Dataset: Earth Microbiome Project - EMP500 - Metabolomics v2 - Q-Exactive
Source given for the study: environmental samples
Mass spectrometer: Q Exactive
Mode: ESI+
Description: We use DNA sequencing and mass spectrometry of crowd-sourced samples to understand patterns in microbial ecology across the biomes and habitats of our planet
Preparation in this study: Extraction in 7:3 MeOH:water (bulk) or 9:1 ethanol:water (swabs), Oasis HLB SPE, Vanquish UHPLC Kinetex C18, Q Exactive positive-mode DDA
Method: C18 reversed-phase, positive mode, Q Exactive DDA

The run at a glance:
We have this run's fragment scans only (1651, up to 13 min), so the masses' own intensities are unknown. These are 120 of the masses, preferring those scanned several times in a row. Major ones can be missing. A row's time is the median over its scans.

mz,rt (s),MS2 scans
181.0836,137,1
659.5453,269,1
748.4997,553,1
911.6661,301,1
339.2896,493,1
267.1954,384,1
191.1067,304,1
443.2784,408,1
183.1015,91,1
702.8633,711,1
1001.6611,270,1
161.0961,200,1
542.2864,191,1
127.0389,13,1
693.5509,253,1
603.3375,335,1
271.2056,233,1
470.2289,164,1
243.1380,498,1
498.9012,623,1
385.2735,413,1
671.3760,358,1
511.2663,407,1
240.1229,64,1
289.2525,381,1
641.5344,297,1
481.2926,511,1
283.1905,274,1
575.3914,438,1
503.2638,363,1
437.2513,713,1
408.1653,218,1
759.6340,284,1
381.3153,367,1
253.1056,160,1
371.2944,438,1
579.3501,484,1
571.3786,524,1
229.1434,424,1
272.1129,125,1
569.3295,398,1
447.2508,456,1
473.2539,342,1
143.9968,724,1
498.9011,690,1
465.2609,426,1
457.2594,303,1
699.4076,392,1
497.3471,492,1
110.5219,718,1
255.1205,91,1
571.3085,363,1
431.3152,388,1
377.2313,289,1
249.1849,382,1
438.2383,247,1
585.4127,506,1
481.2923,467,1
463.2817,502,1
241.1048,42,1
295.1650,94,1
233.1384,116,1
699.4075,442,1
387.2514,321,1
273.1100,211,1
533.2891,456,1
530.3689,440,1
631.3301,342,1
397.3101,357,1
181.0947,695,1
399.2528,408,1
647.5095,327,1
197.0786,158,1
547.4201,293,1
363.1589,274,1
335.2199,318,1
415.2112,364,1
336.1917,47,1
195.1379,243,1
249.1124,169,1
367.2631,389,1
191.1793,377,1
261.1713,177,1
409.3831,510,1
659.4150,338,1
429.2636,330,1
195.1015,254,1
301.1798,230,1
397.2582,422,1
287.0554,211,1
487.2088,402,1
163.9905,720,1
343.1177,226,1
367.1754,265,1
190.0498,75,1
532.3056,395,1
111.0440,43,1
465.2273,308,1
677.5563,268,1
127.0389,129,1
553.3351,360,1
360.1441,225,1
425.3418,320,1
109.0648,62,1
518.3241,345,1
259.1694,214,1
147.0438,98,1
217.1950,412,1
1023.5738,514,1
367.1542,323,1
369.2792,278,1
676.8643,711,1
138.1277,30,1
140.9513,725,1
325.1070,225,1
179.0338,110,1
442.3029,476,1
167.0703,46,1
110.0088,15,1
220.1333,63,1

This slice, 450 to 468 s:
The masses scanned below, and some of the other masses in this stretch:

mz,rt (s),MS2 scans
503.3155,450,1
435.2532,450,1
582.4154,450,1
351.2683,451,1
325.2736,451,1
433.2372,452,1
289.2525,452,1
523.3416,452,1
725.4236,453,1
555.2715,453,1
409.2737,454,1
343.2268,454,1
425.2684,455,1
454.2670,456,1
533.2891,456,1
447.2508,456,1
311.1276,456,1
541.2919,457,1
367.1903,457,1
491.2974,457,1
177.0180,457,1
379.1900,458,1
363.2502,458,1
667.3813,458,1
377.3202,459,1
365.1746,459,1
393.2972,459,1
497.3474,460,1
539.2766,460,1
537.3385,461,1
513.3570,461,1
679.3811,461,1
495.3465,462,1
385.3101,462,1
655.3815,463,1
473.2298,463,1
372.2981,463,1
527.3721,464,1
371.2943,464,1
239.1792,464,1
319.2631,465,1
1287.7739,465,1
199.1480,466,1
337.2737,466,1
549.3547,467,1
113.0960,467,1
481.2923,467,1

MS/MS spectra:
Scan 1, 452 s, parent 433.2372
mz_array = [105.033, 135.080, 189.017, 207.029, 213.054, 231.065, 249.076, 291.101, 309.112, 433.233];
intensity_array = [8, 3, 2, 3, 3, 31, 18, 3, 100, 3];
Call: Composition C28H33O4+; not identified further.
Annotated peaks:
105.033 = C7H5O+
231.065 = C13H11O4+
309.112 = C19H17O4+
433.233 = C28H33O4+ precursor

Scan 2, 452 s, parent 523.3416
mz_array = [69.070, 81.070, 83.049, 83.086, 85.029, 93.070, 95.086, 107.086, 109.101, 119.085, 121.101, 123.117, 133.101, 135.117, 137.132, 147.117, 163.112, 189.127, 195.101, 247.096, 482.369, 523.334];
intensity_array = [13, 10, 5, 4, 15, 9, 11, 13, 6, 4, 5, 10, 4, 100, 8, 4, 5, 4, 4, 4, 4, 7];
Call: Tentative composition C33H47O5+.
Annotated peaks:
69.070 = C5H9+
81.070 = C6H9+
83.049 = C5H7O+
85.029 = C4H5O2+
93.070 = C7H9+
95.086 = C7H11+
107.086 = C8H11+
109.101 = C8H13+
119.085 = C9H11+
123.117 = C9H15+
137.132 = C10H17+
163.112 = C11H15O+
189.127 = C13H17O+
247.096 = C14H15O4+

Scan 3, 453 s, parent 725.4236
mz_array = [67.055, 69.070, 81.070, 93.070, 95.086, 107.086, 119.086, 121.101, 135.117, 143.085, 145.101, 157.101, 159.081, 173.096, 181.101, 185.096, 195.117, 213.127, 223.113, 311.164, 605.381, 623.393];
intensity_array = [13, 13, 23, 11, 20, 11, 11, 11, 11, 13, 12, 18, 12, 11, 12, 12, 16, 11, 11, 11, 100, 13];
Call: By mass alone: 157.101 C12H13+, 143.085 C11H11+, 119.086 C9H11+, 107.086 C8H11+, 95.086 C7H11+, 93.070 C7H9+, 81.070 C6H9+, 69.070 C5H9+, 67.055 C5H7+. Candidate ion formulas, none certain: C40H62NaO10+ 0.19.

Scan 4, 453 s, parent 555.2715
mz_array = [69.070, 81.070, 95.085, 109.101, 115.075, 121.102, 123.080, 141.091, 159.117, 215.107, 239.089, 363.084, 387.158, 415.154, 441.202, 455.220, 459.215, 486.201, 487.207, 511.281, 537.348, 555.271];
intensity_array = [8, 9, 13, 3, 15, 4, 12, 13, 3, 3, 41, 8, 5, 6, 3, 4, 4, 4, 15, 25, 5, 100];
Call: Composition C33H40NaO6+; not identified further. This ion alone may not settle the call.
Annotated peaks:
69.070 = C5H9+
81.070 = C6H9+
95.085 = C7H11+
109.101 = C8H13+
115.075 = C6H11O2+
123.080 = C8H11O+
141.091 = C8H13O2+
215.107 = C14H15O2+
239.089 = C10H16NaO5+
363.084 = C19H16NaO6+
387.158 = C23H24NaO4+
415.154 = C26H23O5+
441.202 = C27H30NaO4+
455.220 = C28H32NaO4+
486.201 = C28H31NaO6+•
511.281 = C32H40NaO4+ (CO2 lost)
555.271 = C33H40NaO6+ precursor

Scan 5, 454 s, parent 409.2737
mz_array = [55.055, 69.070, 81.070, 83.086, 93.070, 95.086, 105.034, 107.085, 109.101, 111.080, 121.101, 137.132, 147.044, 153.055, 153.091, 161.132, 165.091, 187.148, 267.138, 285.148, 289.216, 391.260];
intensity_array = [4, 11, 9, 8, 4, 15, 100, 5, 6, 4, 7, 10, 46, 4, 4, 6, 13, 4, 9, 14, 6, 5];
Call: Composition C27H37O3+; not identified further.
Annotated peaks:
55.055 = C4H7+
69.070 = C5H9+
81.070 = C6H9+
83.086 = C6H11+
95.086 = C7H11+
105.034 = C7H5O+
107.085 = C8H11+
109.101 = C8H13+
111.080 = C7H11O+
137.132 = C10H17+
147.044 = C9H7O2+
153.091 = C9H13O2+
161.132 = C12H17+
165.091 = C10H13O2+
267.138 = C18H19O2+
285.148 = C18H21O3+
289.216 = C19H29O2+

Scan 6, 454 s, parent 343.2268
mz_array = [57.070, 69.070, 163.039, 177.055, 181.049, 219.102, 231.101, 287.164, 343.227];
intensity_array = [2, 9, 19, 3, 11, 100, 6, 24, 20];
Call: Composition C22H31O3+; not identified further.
Annotated peaks:
69.070 = C5H9+
163.039 = C9H7O3+
219.102 = C13H15O3+
231.101 = C14H15O3+
287.164 = C18H23O3+ (C4H8 lost)
343.227 = C22H31O3+ precursor

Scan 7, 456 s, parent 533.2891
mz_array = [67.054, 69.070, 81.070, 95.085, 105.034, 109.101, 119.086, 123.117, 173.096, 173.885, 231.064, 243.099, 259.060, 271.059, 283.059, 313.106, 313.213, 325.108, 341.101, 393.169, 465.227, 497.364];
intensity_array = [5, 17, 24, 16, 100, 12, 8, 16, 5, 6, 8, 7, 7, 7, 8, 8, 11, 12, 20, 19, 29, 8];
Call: Composition C33H41O6+; not identified further.
Annotated peaks:
67.054 = C5H7+
69.070 = C5H9+
81.070 = C6H9+
95.085 = C7H11+
105.034 = C7H5O+
109.101 = C8H13+
119.086 = C9H11+
123.117 = C9H15+
173.096 = C12H13O+
231.064 = C13H11O4+
259.060 = C14H11O5+
271.059 = C15H11O5+
283.059 = C16H11O5+
341.101 = C19H17O6+
393.169 = C24H25O5+
465.227 = C28H33O6+ (C5H8 lost)

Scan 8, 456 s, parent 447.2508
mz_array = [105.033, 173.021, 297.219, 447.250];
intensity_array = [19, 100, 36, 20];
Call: Composition C27H36NaO4+; not identified further. This ion alone may not settle the call.
Annotated peaks:
105.033 = C7H5O+
173.021 = C8H6NaO3+
297.219 = C19H30NaO+
447.250 = C27H36NaO4+ precursor

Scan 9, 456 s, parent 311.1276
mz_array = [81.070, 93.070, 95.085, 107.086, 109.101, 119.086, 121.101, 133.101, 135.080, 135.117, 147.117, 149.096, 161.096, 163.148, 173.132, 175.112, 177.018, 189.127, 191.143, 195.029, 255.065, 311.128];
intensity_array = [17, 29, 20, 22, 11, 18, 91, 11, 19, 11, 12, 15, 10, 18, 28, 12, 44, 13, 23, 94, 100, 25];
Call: Tentative composition C19H19O4+.
Annotated peaks:
81.070 = C6H9+
93.070 = C7H9+
95.085 = C7H11+
107.086 = C8H11+
109.101 = C8H13+
119.086 = C9H11+
135.080 = C9H11O+
147.117 = C11H15+
149.096 = C10H13O+
161.096 = C11H13O+
175.112 = C12H15O+
177.018 = C9H5O4+
255.065 = C15H11O4+ (C4H8 lost)
311.128 = C19H19O4+ precursor

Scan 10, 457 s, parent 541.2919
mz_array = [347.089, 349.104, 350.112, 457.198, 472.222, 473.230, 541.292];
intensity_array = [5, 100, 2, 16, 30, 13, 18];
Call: Precursor loses C5H8 to 473.230. Candidate ion formulas, none certain: C28H46O8P+ 0.26.

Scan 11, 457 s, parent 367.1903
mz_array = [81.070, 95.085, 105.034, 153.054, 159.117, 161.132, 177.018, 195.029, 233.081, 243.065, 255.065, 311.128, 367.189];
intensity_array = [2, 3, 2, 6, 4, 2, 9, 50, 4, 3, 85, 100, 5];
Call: Likely formula C23H26O4 ([M+H]+, ion C23H27O4+). Class: Benzene and substituted derivatives.
Possible structures for C23H26O4 [M+H]+ (probability):
Clusiaphenone B, CC(C)=CCc1c(O)c(CC=C(C)C)c(O)c(C(=O)c2ccccc2)c1O (45%)
something else (55%)
Annotated peaks:
153.054 = C8H9O3+
177.018 = C9H5O4+
255.065 = C15H11O4+
311.128 = C19H19O4+ (C4H8 lost)
367.189 = C23H27O4+ precursor

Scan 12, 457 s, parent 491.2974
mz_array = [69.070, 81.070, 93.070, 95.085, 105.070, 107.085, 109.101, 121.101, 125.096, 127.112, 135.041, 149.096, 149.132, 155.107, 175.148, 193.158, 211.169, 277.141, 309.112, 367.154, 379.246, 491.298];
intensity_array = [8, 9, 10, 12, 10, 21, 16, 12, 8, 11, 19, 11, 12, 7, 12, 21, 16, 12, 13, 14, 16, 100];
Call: By mass alone: 155.107 C9H15O2+, 149.132 C11H17+, 149.096 C10H13O+, 127.112 C8H15O+, 125.096 C8H13O+, 109.101 C8H13+, 107.085 C8H11+, 105.070 C8H9+, 95.085 C7H11+, 93.070 C7H9+, 81.070 C6H9+, 69.070 C5H9+. Candidate ion formulas, none certain: C26H44NaO7+ 0.16.

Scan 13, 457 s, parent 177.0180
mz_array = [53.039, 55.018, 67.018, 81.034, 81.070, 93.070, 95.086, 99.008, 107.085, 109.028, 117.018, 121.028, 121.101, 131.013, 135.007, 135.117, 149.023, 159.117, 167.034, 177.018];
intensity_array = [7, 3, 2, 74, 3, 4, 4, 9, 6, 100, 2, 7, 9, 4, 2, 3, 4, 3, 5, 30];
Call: Composition C9H5O4+; not identified further.
Annotated peaks:
121.028 = C7H5O2+ (C2O2 lost)
149.023 = C8H5O3+ (CO lost)
177.018 = C9H5O4+ precursor

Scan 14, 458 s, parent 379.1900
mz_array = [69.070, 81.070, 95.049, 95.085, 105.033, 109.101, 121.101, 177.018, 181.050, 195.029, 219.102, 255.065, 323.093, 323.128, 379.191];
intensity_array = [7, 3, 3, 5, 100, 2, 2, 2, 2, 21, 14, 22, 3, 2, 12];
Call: Likely formula C24H26O4 ([M+H]+, ion C24H27O4+).
Annotated peaks:
69.070 = C5H9+
95.085 = C7H11+
105.033 = C7H5O+
219.102 = C13H15O3+
255.065 = C15H11O4+
379.191 = C24H27O4+ precursor

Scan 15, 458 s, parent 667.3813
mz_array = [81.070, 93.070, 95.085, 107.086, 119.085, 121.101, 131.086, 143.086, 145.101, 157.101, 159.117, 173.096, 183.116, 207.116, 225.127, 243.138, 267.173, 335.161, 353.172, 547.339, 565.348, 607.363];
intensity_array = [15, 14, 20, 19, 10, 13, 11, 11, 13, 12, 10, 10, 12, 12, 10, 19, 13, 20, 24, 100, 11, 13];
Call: By mass alone: 157.101 C12H13+, 143.086 C11H11+, 131.086 C10H11+, 119.085 C9H11+, 107.086 C8H11+, 95.085 C7H11+, 93.070 C7H9+, 81.070 C6H9+. Candidate ion formulas, none certain: C37H56NaO9+ 0.29.

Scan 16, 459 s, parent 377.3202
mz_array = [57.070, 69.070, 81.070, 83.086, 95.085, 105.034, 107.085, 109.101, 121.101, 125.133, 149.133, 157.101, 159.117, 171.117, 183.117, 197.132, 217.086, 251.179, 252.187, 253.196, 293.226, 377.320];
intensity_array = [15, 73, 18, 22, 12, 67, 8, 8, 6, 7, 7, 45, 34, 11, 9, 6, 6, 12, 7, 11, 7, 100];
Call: Composition C28H41+; not identified further.
Possible structures for C28H44O2 [M+H-2H2O]+ (probability):
CC1=C(C=CC2=CCCC3(C)C2CCC3C(C)C=CC(C)C(C)C)CC(O)CC1O (6%)
CC(C)C(C)C=CC(C)C1CCC2C3=C(CCC21C)C1(C)CCC(O)CC1(O)C=C3 (in silico) (5%)
something else (89%)
Annotated peaks:
57.070 = C4H9+
69.070 = C5H9+
81.070 = C6H9+
83.086 = C6H11+
95.085 = C7H11+
107.085 = C8H11+
109.101 = C8H13+
125.133 = C9H17+
149.133 = C11H17+
157.101 = C12H13+
171.117 = C13H15+
183.117 = C14H15+
197.132 = C15H17+
251.179 = C19H23+
253.196 = C19H25+
293.226 = C22H29+ (C6H12 lost)
377.320 = C28H41+ precursor

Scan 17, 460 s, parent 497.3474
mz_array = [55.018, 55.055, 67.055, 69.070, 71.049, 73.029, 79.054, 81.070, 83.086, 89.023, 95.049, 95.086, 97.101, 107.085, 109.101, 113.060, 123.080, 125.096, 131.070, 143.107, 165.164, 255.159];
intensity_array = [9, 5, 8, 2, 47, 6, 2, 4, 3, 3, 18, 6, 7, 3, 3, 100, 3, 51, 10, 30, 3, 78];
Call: Tentative composition C28H49O7+.
Annotated peaks:
55.018 = C3H3O+
55.055 = C4H7+
67.055 = C5H7+
71.049 = C4H7O+
73.029 = C3H5O2+
95.049 = C6H7O+
95.086 = C7H11+
97.101 = C7H13+
113.060 = C6H9O2+
125.096 = C8H13O+
131.070 = C6H11O3+
143.107 = C8H15O2+
255.159 = C14H23O4+

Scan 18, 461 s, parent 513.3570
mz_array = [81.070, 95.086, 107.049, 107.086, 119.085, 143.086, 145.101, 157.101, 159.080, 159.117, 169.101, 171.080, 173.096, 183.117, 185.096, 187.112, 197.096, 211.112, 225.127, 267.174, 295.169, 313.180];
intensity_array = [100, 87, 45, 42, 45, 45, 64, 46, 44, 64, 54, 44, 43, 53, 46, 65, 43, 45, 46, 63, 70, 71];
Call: Composition C32H49O5+; not identified further.
Annotated peaks:
81.070 = C6H9+
95.086 = C7H11+
107.049 = C7H7O+
107.086 = C8H11+
119.085 = C9H11+
143.086 = C11H11+
157.101 = C12H13+
159.080 = C11H11O+
169.101 = C13H13+
171.080 = C12H11O+
173.096 = C12H13O+
183.117 = C14H15+
185.096 = C13H13O+
187.112 = C13H15O+
197.096 = C14H13O+
211.112 = C15H15O+
225.127 = C16H17O+
267.174 = C19H23O+
295.169 = C20H23O2+
313.180 = C20H25O3+

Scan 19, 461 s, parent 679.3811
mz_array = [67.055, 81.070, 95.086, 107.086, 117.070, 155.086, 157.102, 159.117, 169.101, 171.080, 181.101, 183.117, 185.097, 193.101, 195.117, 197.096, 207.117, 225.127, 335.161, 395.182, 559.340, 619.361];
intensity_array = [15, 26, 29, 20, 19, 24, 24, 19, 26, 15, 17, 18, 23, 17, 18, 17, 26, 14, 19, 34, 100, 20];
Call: Tentative composition C38H56NaO9+.
Possible structures for C38H56O9 [M+Na]+ (probability):
CC(=O)OCC12CCC3(C)C4C(=CCC3(C)C1C(OC(C)=O)CC2C(C)C)C1(C)CC(OC(C)=O)C(=O)C(C)(C)C1CC4OC(C)=O (15%)
CCOC1CC2C(C)(C=CC(OC(C)=O)C2(C)C)C2=C1C1(C)C(OC(C)=O)CC(C(C)C(CC=C(C)C(=O)O)OC(C)=O)C1(C)CC2 (in silico) (3%)
CC(=O)OCC12CCC3(C)C4C(=CCC3(C)C1C(OC(C)=O)CC2C(C)C)C1(CO)C=CC(OC(C)=O)C(C)(C)C1CC4OC(C)=O (in silico) (3%)
something else (79%)
Annotated peaks:
67.055 = C5H7+
81.070 = C6H9+
95.086 = C7H11+
107.086 = C8H11+
117.070 = C9H9+
155.086 = C12H11+
157.102 = C12H13+
169.101 = C13H13+
171.080 = C12H11O+
181.101 = C14H13+
183.117 = C14H15+
185.097 = C13H13O+
193.101 = C15H13+
195.117 = C15H15+
197.096 = C14H13O+
207.117 = C16H15+
225.127 = C16H17O+
335.161 = C20H24NaO3+
395.182 = C22H28NaO5+
619.361 = C36H52NaO7+ (C2H4O2 lost)

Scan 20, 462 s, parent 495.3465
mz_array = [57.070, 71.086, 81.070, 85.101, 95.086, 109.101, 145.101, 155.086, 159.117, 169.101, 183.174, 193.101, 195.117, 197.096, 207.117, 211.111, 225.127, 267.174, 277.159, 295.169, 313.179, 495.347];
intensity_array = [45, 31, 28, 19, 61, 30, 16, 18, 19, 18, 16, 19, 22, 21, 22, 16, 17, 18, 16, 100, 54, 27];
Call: Tentative composition C32H47O4+.
Annotated peaks:
57.070 = C4H9+
71.086 = C5H11+
81.070 = C6H9+
85.101 = C6H13+
95.086 = C7H11+
109.101 = C8H13+
155.086 = C12H11+
169.101 = C13H13+
183.174 = C12H23O+
193.101 = C15H13+
195.117 = C15H15+
197.096 = C14H13O+
207.117 = C16H15+
211.111 = C15H15O+
225.127 = C16H17O+
267.174 = C19H23O+
277.159 = C20H21O+
295.169 = C20H23O2+
313.179 = C20H25O3+
495.347 = C32H47O4+ precursor

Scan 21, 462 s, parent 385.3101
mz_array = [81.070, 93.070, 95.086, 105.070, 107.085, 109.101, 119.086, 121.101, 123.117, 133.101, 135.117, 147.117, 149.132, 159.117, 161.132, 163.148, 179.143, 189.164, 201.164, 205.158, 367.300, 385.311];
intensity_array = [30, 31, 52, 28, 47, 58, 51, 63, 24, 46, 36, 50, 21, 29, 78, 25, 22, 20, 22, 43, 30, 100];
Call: Composition C26H41O2+; not identified further. Class: Steroids and steroid derivatives.
Annotated peaks:
81.070 = C6H9+
93.070 = C7H9+
95.086 = C7H11+
105.070 = C8H9+
107.085 = C8H11+
109.101 = C8H13+
119.086 = C9H11+
123.117 = C9H15+
147.117 = C11H15+
149.132 = C11H17+
161.132 = C12H17+
163.148 = C12H19+
179.143 = C12H19O+
189.164 = C14H21+
201.164 = C15H21+
205.158 = C14H21O+
367.300 = C26H39O+ (H2O lost)
385.311 = C26H41O2+ precursor

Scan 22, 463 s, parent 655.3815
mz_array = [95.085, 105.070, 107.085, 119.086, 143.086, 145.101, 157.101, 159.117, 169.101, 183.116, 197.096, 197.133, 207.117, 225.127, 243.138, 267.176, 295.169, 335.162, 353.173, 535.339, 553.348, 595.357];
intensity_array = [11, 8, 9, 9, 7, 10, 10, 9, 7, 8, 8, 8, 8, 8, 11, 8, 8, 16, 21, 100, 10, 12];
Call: Likely formula C36H56O9 ([M+Na]+, ion C36H56NaO9+). Class: Prenol lipids.
Annotated peaks:
95.085 = C7H11+
105.070 = C8H9+
107.085 = C8H11+
119.086 = C9H11+
143.086 = C11H11+
157.101 = C12H13+
169.101 = C13H13+
183.116 = C14H15+
197.096 = C14H13O+
197.133 = C15H17+
207.117 = C16H15+
225.127 = C16H17O+
243.138 = C16H19O2+
295.169 = C20H23O2+
335.162 = C20H24NaO3+
353.173 = C20H26NaO4+
535.339 = C32H48NaO5+
553.348 = C32H50NaO6+

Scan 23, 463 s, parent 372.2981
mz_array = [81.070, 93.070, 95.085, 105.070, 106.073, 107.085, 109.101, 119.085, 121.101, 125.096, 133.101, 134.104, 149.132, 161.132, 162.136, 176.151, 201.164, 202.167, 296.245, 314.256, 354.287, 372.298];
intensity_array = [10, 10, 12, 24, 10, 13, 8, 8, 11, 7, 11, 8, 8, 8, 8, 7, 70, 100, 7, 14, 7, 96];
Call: Composition C25H39O2+; not identified further. What was isolated is the M+1 isotope of that ion.

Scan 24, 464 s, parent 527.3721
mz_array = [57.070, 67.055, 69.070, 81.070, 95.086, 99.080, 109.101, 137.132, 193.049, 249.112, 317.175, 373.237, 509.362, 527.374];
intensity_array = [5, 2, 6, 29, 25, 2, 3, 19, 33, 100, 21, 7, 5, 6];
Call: Candidate ion formulas, none certain: C33H51O5+ 0.83; C31H52NaO5+ 0.14. If C33H51O5+: peaks explained: 509.362 C33H49O4+, 373.237 C23H33O4+, 317.175 C19H25O4+, 249.112 C14H17O4+, 193.049 C10H9O4+, 137.132 C10H17+, 95.086 C7H11+, 81.070 C6H9+, 69.070 C5H9+, 57.070 C4H9+.

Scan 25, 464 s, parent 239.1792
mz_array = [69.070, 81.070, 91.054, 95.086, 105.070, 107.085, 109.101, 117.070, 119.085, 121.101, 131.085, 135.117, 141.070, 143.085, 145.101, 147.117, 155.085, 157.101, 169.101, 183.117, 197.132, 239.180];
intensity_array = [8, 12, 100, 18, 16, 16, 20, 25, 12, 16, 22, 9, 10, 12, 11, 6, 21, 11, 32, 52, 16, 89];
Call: Composition C18H23+; not identified further.
Annotated peaks:
69.070 = C5H9+
81.070 = C6H9+
91.054 = C7H7+
95.086 = C7H11+
105.070 = C8H9+
107.085 = C8H11+
109.101 = C8H13+
117.070 = C9H9+
119.085 = C9H11+
131.085 = C10H11+
141.070 = C11H9+ (C7H14 lost)
143.085 = C11H11+ (C7H12 lost)
147.117 = C11H15+ (C7H8 lost)
155.085 = C12H11+ (C6H12 lost)
157.101 = C12H13+ (C6H10 lost)
169.101 = C13H13+ (C5H10 lost)
183.117 = C14H15+ (C4H8 lost)
197.132 = C15H17+ (C3H6 lost)
239.180 = C18H23+ precursor

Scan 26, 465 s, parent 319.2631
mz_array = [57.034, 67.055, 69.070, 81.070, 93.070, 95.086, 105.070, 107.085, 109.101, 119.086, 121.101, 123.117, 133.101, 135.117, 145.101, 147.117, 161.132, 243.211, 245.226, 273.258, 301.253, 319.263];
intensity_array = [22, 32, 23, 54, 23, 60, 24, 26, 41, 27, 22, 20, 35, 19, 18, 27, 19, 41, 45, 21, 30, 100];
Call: Composition C21H35O2+; not identified further.
Annotated peaks:
57.034 = C3H5O+
67.055 = C5H7+
69.070 = C5H9+
81.070 = C6H9+
93.070 = C7H9+
95.086 = C7H11+
105.070 = C8H9+
107.085 = C8H11+
109.101 = C8H13+
119.086 = C9H11+
123.117 = C9H15+
147.117 = C11H15+
161.132 = C12H17+
243.211 = C18H27+ (C3H8O2 lost)
245.226 = C18H29+ (C3H6O2 lost)
273.258 = C20H33+ (CH2O2 lost)
301.253 = C21H33O+ (H2O lost)
319.263 = C21H35O2+ precursor

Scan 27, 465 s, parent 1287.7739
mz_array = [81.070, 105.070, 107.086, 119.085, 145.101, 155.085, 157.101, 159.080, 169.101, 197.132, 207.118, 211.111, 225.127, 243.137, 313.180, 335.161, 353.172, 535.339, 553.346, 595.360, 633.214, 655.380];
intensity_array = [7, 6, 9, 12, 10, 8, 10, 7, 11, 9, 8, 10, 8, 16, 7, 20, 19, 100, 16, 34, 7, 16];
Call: Elutes with scan 22, and together they fit one molecule, C36H56O9, as [M+Na]+ there and [2M+Na]+ here. So this ion is probably C72H112NaO18+.

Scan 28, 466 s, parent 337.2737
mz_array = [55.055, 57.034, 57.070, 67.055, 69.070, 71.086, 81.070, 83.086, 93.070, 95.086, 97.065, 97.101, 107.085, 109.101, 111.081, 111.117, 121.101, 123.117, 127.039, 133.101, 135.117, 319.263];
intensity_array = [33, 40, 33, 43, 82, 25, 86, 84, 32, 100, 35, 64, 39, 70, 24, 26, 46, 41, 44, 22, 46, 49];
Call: Tentatively the lipid MG 18:2 (C21H38O4, [M+H-H2O]+).
Annotated peaks:
55.055 = C4H7+
57.034 = C3H5O+
57.070 = C4H9+
67.055 = C5H7+
69.070 = C5H9+
71.086 = C5H11+
81.070 = C6H9+
83.086 = C6H11+
93.070 = C7H9+
95.086 = C7H11+
97.065 = C6H9O+
97.101 = C7H13+
107.085 = C8H11+
109.101 = C8H13+
111.081 = C7H11O+
111.117 = C8H15+
123.117 = C9H15+
127.039 = C6H7O3+
319.263 = C21H35O2+ (H2O lost)

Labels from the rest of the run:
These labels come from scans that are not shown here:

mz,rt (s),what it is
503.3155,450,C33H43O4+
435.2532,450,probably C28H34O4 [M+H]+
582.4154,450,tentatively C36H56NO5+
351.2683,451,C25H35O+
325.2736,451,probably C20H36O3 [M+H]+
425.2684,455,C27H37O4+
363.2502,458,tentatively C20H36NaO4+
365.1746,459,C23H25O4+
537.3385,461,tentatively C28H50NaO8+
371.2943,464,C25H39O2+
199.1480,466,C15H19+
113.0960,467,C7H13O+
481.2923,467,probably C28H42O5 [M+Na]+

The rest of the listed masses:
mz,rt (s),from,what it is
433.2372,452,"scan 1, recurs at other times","C28H33O4+ (perhaps background, or a peak's tail)"
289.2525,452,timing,probably [M+H-2H2O]+ of the molecule that gives 325.2736 (C20H36O3)
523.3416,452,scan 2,tentatively C33H47O5+
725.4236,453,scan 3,no label
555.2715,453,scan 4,probably C33H40NaO6+
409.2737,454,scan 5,C27H37O3+
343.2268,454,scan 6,C22H31O3+
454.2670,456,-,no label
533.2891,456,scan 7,C33H41O6+
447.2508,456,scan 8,probably C27H36NaO4+
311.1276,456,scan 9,tentatively C19H19O4+
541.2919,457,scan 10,no label
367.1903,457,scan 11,probably C23H26O4 [M+H]+
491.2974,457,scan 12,no label
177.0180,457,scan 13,C9H5O4+
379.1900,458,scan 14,probably C24H26O4 [M+H]+
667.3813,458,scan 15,no label
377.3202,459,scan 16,C28H41+
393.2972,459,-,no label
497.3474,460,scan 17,tentatively C28H49O7+
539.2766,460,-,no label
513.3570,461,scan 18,C32H49O5+
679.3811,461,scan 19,tentatively C38H56NaO9+
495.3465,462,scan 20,tentatively C32H47O4+
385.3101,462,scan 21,C26H41O2+
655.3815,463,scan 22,probably C36H56O9 [M+Na]+
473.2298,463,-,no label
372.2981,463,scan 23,perhaps an isotope peak of C25H39O2+
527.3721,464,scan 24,no label
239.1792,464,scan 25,C18H23+
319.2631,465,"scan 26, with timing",probably [M+H-2H2O]+ of the molecule that gives 337.2737 (tentatively MG 18:2)
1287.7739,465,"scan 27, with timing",probably [2M+Na]+ of the molecule that gives 655.3815 (C36H56O9)
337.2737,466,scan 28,"tentatively MG 18:2, C21H38O4 [M+H-H2O]+"
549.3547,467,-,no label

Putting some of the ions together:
- At 451 s, 2 masses probably come from one molecule, C20H36O3: 325.2736 [M+H]+ and 289.2525 [M+H-2H2O]+.
- At 463 s, 2 masses probably come from one molecule, C36H56O9: 655.3815 [M+Na]+ and 1287.7739 [2M+Na]+.
- At 466 s, 2 masses probably come from one molecule, tentatively MG 18:2 (C21H38O4): 337.2737 [M+H-H2O]+ and 319.2631 [M+H-2H2O]+.